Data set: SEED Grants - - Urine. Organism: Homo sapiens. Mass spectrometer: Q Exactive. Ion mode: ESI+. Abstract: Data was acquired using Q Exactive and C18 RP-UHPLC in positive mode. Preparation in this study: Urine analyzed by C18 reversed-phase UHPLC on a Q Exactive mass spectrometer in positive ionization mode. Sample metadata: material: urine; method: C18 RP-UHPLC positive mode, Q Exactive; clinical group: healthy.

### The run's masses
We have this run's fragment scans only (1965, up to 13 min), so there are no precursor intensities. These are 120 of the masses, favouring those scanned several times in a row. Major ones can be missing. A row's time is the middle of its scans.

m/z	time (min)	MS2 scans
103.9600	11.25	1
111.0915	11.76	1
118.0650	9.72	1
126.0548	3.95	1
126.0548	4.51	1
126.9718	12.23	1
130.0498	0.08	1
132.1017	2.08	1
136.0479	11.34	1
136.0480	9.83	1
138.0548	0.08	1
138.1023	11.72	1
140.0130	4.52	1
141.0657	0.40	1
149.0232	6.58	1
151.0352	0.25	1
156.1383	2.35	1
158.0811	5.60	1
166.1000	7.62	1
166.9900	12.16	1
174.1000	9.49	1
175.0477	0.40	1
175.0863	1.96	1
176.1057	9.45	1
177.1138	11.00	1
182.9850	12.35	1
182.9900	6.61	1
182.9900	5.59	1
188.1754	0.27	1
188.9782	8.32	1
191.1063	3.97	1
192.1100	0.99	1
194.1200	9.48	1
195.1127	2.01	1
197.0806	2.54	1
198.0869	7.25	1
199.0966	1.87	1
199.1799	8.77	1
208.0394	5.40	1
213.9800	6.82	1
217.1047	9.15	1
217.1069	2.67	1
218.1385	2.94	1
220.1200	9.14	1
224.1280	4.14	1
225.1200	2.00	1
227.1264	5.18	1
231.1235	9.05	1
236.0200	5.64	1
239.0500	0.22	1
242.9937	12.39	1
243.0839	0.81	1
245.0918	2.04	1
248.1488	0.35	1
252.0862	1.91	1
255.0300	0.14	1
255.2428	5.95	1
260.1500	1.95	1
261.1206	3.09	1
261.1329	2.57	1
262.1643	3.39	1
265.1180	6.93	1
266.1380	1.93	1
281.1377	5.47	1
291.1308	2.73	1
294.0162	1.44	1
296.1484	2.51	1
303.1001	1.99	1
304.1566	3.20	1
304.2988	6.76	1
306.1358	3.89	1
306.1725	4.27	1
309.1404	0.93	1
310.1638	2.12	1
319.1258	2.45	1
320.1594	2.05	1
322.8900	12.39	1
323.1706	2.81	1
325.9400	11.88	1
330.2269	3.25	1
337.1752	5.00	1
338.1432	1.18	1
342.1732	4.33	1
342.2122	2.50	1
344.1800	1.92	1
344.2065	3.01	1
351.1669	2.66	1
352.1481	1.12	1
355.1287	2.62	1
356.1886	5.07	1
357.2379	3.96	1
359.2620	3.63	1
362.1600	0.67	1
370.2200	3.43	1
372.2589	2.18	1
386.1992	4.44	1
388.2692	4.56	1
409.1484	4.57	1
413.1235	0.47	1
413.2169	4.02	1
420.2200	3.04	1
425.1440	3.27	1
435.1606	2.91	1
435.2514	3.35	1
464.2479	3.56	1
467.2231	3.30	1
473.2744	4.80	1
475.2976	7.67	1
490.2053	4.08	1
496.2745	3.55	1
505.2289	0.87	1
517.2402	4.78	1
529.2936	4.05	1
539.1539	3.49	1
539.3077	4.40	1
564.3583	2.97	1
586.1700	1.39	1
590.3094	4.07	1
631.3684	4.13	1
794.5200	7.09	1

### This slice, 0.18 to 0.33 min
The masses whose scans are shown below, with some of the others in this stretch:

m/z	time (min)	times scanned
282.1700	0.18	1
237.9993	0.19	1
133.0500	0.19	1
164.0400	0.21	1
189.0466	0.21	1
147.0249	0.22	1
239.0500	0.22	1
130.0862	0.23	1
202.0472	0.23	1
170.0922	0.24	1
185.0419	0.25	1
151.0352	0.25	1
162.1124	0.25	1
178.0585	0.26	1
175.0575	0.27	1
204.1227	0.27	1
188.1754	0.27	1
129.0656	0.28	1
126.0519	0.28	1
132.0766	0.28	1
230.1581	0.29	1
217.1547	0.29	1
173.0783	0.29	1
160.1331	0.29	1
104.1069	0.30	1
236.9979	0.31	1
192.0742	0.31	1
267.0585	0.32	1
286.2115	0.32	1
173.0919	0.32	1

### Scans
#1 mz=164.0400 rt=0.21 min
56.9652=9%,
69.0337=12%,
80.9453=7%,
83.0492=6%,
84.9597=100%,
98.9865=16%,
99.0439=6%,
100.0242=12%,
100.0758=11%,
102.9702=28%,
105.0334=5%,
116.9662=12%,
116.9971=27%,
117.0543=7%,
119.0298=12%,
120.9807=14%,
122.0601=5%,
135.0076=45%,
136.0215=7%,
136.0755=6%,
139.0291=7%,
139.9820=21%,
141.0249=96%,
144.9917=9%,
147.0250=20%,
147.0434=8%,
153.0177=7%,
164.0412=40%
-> Neutral losses: CH2O2 + H2O to 100.0242.

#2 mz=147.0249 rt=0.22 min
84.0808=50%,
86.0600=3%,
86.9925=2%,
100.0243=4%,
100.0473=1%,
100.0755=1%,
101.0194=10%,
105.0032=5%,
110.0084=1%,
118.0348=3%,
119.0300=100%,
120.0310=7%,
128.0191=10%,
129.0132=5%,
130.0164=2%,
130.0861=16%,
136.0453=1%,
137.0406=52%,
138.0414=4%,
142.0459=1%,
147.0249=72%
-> Likely magnesium adduct ion: MgC2H7N2O4+. (p = 0.55)

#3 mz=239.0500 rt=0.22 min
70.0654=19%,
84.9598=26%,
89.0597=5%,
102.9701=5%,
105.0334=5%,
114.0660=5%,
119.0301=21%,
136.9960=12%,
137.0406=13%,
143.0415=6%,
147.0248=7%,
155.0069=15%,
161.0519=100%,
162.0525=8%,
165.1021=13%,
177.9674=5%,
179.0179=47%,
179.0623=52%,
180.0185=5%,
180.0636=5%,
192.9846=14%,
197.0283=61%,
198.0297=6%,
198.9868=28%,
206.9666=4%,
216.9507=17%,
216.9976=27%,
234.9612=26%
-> Low-mass fragments fit 70.0654 C4H8N+.

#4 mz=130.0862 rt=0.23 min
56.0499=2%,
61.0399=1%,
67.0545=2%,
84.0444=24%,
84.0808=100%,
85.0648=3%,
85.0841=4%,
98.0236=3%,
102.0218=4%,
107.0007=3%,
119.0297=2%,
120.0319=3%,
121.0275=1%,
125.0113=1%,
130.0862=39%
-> Tentatively Pipecolic acid, O=C(O)C1CCCCN1 (C6H11NO2, [M+H]+). (p = 0.69).
Candidates for C6H11NO2 [M+H]+, with the chance of each:
- Pipecolic acid, O=C(O)C1CCCCN1 (0.69)
- none of these (0.31)
Peak formulas, by exact mass:
- 84.0444 = C4H6NO+ loss of C2H6O
- 84.0808 = C5H10N+ loss of CH2O2
- 130.0862 = precursor

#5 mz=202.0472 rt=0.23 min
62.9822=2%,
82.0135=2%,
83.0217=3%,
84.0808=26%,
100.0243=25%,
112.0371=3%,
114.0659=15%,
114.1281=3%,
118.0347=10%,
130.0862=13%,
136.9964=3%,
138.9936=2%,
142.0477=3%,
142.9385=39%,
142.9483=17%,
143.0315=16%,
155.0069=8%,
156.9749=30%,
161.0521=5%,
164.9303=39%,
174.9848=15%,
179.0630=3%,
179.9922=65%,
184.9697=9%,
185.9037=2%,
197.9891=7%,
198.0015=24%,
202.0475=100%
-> Best ion formula, uncertain: C9H9NNaO3+. Another ion of the same compound would help confirm this. Much of the strong signal is not assigned to this ion.

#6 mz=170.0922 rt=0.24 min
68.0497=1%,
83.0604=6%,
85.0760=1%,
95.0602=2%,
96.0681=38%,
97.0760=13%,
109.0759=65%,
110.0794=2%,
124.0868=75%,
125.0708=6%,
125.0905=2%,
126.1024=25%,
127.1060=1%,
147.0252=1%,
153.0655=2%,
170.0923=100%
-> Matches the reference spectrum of 3-methylhistidine. Formula C7H11N3O2, ion [M+H]+, structure Cn1cncc1CC(N)C(=O)O. Could also be 1-Methyl-L-histidine (Cn1cnc(CC(N)C(=O)O)c1).
Peak formulas, by exact mass:
- 68.0497 = C4H6N+ loss of C3H6N2O2
- 83.0604 = C4H7N2+ loss of C3H5NO2
- 85.0760 = C4H9N2+ loss of C3H3NO2
- 95.0602 = C5H7N2+ loss of C2H5NO2
- 97.0760 = C5H9N2+ loss of C2H3NO2
- 109.0759 = C6H9N2+ loss of CH3NO2
- 124.0868 = C6H10N3+ loss of CH2O2
- 125.0708 = C6H9N2O+ loss of CH3NO
- 126.1024 = C6H12N3+ loss of CO2
- 153.0655 = C7H9N2O2+ loss of NH3
- 170.0923 = precursor

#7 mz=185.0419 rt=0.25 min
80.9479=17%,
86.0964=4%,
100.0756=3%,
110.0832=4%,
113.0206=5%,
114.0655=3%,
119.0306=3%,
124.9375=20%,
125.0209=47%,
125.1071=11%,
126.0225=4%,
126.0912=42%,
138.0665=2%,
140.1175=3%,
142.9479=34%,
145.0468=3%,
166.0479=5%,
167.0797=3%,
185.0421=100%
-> Best ion formula, uncertain: C6H10NaO5+. This scan alone may not settle the call.

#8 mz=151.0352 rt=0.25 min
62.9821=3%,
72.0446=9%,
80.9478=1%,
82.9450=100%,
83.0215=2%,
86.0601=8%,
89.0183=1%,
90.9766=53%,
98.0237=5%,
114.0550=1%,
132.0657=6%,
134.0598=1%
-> Likely magnesium adduct ion: MgC5H7N2O2+. This scan alone may not settle the call. (p = 0.77)

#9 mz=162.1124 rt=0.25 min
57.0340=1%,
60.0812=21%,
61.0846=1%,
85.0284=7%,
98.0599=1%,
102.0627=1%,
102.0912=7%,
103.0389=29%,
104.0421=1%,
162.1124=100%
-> Ion formula C7H16NO3+; adduct and structure open. (p = 1.00).
Peak formulas, by exact mass:
- 60.0812 = C3H10N+ loss of C4H6O3
- 85.0284 = C4H5O2+
- 102.0912 = C5H12NO+ loss of C2H4O2
- 103.0389 = C4H7O3+ loss of C3H9N
- 162.1124 = precursor

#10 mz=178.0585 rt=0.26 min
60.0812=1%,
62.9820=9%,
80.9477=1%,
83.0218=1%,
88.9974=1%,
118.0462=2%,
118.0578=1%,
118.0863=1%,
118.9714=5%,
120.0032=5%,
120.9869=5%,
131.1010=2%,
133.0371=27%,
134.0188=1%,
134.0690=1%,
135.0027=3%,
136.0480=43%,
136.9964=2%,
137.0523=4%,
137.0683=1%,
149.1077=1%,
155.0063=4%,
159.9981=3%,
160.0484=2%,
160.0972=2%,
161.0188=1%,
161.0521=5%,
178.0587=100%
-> [M+Na]+ of C6H9N3O2, probably histidine, NC(Cc1c[nH]cn1)C(=O)O. (p = 0.78).
Candidates for C6H9N3O2 [M+Na]+, with the chance of each:
- histidine, NC(Cc1c[nH]cn1)C(=O)O (0.78)
- NC(Cc1cn2n1C2)C(=O)O (0.03)
- none of these (0.19)
Peak formulas, by exact mass:
- 133.0371 = C5H6N2NaO+ loss of CH3NO
- 136.0480 = C4H7N3NaO+ loss of C2H2O
- 160.0484 = C6H7N3NaO+ loss of H2O
- 178.0587 = precursor

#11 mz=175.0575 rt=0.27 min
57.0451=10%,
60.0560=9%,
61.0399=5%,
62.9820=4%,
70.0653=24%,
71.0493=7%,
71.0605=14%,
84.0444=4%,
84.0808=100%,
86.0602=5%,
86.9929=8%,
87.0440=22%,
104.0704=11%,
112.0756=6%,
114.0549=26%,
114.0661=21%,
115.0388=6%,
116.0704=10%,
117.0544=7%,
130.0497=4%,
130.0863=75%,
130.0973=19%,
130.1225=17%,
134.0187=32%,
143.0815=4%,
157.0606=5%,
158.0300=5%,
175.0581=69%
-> Low-mass fragments fit 114.0661 C4H8N3O+, 71.0605 C3H7N2+, 70.0653 C4H8N+, 57.0451 C2H5N2+.

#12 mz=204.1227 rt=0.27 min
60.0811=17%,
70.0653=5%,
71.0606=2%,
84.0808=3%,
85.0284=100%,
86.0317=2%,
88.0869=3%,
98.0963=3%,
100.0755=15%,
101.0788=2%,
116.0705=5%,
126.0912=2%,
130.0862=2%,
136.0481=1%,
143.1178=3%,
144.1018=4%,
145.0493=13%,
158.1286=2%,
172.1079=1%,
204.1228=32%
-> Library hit: Acetylcarnitine; C9H18NO4; [M]+; CC(=O)OC(CC(=O)O)C[N+](C)(C)C. Lipid shorthand: CAR 2:0.
Peak formulas, by exact mass:
- 60.0811 = C3H10N+ protonated trimethylamine
- 85.0284 = C4H5O2+ acylcarnitine marker
- 144.1018 = C7H14NO2+ loss of C2H4O2
- 145.0493 = C6H9O4+ loss of C3H9N
- 204.1228 = precursor

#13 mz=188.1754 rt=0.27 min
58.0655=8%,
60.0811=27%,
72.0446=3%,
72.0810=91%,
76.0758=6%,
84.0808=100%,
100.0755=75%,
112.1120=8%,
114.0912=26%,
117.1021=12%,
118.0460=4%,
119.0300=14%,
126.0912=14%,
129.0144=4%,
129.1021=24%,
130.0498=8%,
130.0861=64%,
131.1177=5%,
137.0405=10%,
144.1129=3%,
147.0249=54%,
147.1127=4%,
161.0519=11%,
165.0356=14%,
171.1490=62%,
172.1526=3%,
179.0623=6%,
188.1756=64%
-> C9H21N3O, [M+H]+: N1-Acetylspermidine or an isomer (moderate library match). C(CNCCCCN)CNC(C)=O.
Peak formulas, by exact mass:
- 58.0655 = C3H8N+ loss of C6H14N2O
- 72.0446 = C3H6NO+ loss of C6H16N2
- 72.0810 = C4H10N+ loss of C5H12N2O
- 84.0808 = C5H10N+ loss of C4H12N2O
- 100.0755 = C5H10NO+ loss of C4H12N2
- 112.1120 = C7H14N+ loss of C2H8N2O
- 114.0912 = C6H12NO+ loss of C3H10N2
- 117.1021 = C5H13N2O+ loss of C4H9N
- 129.1021 = C6H13N2O+ loss of C3H9N
- 131.1177 = C6H15N2O+ loss of C3H7N
- 171.1490 = C9H19N2O+ loss of NH3
- 188.1756 = precursor

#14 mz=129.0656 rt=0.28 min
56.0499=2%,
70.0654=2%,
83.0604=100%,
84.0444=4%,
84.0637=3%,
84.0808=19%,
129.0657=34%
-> Ion formula C5H9N2O2+; adduct and structure open. (p = 1.00).
Peak formulas, by exact mass:
- 83.0604 = C4H7N2+ loss of CH2O2
- 84.0444 = C4H6NO+ loss of CH3NO
- 129.0657 = precursor

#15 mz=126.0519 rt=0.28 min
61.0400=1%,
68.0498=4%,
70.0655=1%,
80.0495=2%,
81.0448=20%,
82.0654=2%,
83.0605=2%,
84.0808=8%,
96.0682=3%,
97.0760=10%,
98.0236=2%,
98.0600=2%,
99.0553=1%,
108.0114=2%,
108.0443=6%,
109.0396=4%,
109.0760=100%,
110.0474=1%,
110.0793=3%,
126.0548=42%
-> Ion formula C6H8NO2+; adduct and structure open.

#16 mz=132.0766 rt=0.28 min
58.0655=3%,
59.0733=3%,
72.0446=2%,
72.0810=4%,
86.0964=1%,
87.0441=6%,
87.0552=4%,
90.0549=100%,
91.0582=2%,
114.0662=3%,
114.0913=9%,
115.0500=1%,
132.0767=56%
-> [M+H]+ of C4H9N3O2, probably Creatine, CN(CC(=O)O)C(=N)N. (p = 0.83). Likely class: Carboxylic acids and derivatives.
Candidates for C4H9N3O2 [M+H]+, with the chance of each:
- Creatine, CN(CC(=O)O)C(=N)N (0.83)
- none of these (0.17)
Peak formulas, by exact mass:
- 90.0549 = C3H8NO2+ loss of CH2N2
- 132.0767 = precursor

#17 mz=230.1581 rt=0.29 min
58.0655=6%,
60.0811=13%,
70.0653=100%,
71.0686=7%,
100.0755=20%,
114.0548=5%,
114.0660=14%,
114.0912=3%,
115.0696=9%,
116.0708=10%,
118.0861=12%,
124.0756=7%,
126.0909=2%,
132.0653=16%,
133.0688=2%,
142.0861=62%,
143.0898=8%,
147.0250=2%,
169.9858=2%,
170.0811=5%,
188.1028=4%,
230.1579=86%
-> Ion formula C11H21N2O3+; adduct and structure open. What was isolated is the M+1 isotope of that ion. (p = 0.97)

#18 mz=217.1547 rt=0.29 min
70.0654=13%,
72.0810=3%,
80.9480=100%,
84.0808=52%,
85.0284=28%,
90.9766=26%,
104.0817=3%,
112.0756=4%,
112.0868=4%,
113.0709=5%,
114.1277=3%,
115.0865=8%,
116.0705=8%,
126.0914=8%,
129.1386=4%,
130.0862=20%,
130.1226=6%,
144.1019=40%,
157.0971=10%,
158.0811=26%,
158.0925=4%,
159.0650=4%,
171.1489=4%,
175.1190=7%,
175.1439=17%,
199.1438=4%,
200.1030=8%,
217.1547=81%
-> Best ion formula, uncertain: C10H21N2O3+. (p = 0.59).
Peak formulas, by exact mass:
- 70.0654 = C4H8N+ loss of C6H13NO3
- 84.0808 = C5H10N+ loss of C5H11NO3
- 85.0284 = C4H5O2+ loss of C6H16N2O
- 112.0756 = C6H10NO+ loss of C4H11NO2
- 113.0709 = C5H9N2O+ loss of C5H12O2
- 115.0865 = C5H11N2O+ loss of C5H10O2
- 116.0705 = C5H10NO2+ loss of C5H11NO
- 126.0914 = C7H12NO+ loss of C3H9NO2
- 130.0862 = C6H12NO2+ loss of C4H9NO
- 130.1226 = C7H16NO+ loss of C3H5NO2
- 144.1019 = C7H14NO2+ loss of C3H7NO
- 157.0971 = C7H13N2O2+ loss of C3H8O
- 158.0811 = C7H12NO3+ loss of C3H9N
- 175.1439 = C8H19N2O2+ loss of C2H2O
- 199.1438 = C10H19N2O2+ loss of H2O
- 217.1547 = precursor

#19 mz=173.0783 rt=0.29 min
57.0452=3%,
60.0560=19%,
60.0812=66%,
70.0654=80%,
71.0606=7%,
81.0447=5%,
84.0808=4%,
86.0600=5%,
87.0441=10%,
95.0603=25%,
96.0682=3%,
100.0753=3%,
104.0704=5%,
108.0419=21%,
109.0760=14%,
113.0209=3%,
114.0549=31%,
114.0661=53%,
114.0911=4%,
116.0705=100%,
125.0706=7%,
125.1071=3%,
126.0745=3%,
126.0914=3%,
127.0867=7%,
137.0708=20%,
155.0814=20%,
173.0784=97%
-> Reads as inorganic or metal-containing ion. This scan alone may not settle the call. (p = 0.78)

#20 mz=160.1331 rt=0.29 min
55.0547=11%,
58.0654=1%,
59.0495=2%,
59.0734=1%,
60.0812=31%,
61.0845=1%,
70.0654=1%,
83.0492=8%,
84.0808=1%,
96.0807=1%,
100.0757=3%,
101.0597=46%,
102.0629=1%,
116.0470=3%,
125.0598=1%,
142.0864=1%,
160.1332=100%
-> Ion formula C8H18NO2+; adduct and structure open. (p = 1.00).
Peak formulas, by exact mass:
- 55.0547 = C4H7+ loss of C4H11NO2
- 60.0812 = C3H10N+ loss of C5H8O2
- 83.0492 = C5H7O+
- 100.0757 = C5H10NO+ loss of C3H8O
- 101.0597 = C5H9O2+ loss of C3H9N
- 160.1332 = precursor

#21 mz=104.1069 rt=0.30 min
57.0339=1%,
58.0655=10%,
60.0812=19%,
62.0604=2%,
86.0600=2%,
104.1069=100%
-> C5H14NO, seen as [M]+; assigned to Choline, C[N+](C)(C)CCO. (p = 0.92). Likely class: Organonitrogen compounds.
Candidates for C5H14NO [M]+, with the chance of each:
- Choline, C[N+](C)(C)CCO (0.92)
- none of these (0.08)
Peak formulas, by exact mass:
- 57.0339 = C3H5O+
- 58.0655 = C3H8N+ dimethyliminium
- 60.0812 = C3H10N+ protonated trimethylamine
- 62.0604 = C2H8NO+ loss of C3H6
- 104.1069 = precursor

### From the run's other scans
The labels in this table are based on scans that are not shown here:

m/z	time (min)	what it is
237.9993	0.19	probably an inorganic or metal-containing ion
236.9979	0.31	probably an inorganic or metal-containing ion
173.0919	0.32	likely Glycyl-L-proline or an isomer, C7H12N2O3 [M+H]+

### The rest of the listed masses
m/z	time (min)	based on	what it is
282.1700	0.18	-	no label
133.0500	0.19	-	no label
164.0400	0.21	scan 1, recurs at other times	no label (perhaps background, or a peak's tail)
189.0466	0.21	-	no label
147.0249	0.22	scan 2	probably a magnesium adduct ion
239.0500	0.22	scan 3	no label
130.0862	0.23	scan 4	tentatively Pipecolic acid, C6H11NO2 [M+H]+
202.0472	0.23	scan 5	tentatively C9H9NNaO3+ (the spectrum may be mixed)
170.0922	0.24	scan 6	putatively 3-methylhistidine or an isomer, C7H11N3O2 [M+H]+
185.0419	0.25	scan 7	tentatively C6H10NaO5+
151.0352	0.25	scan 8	probably a magnesium adduct ion
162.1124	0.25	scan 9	C7H16NO3+
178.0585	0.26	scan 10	likely histidine, C6H9N3O2 [M+Na]+
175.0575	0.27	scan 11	no label
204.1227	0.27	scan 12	putatively Acetylcarnitine, C9H18NO4 [M]+
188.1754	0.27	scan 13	tentatively N1-Acetylspermidine or an isomer, C9H21N3O [M+H]+
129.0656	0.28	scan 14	C5H9N2O2+
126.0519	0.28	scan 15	probably C6H8NO2+
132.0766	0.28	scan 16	likely Creatine, C4H9N3O2 [M+H]+
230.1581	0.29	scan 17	perhaps an isotope peak of C11H21N2O3+
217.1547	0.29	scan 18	tentatively C10H21N2O3+
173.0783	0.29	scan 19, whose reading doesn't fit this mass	no label
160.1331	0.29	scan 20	C8H18NO2+
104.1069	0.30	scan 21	Choline, C5H14NO [M]+
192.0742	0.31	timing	probably [M+Na]+ of the molecule that gives 170.0922 (putatively 3-methylhistidine or an isomer)
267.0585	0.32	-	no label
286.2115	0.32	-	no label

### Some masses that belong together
- At 0.24 min, 2 masses probably come from one molecule, putatively 3-methylhistidine or an isomer (C7H11N3O2): 170.0922 [M+H]+ and 192.0742 [M+Na]+.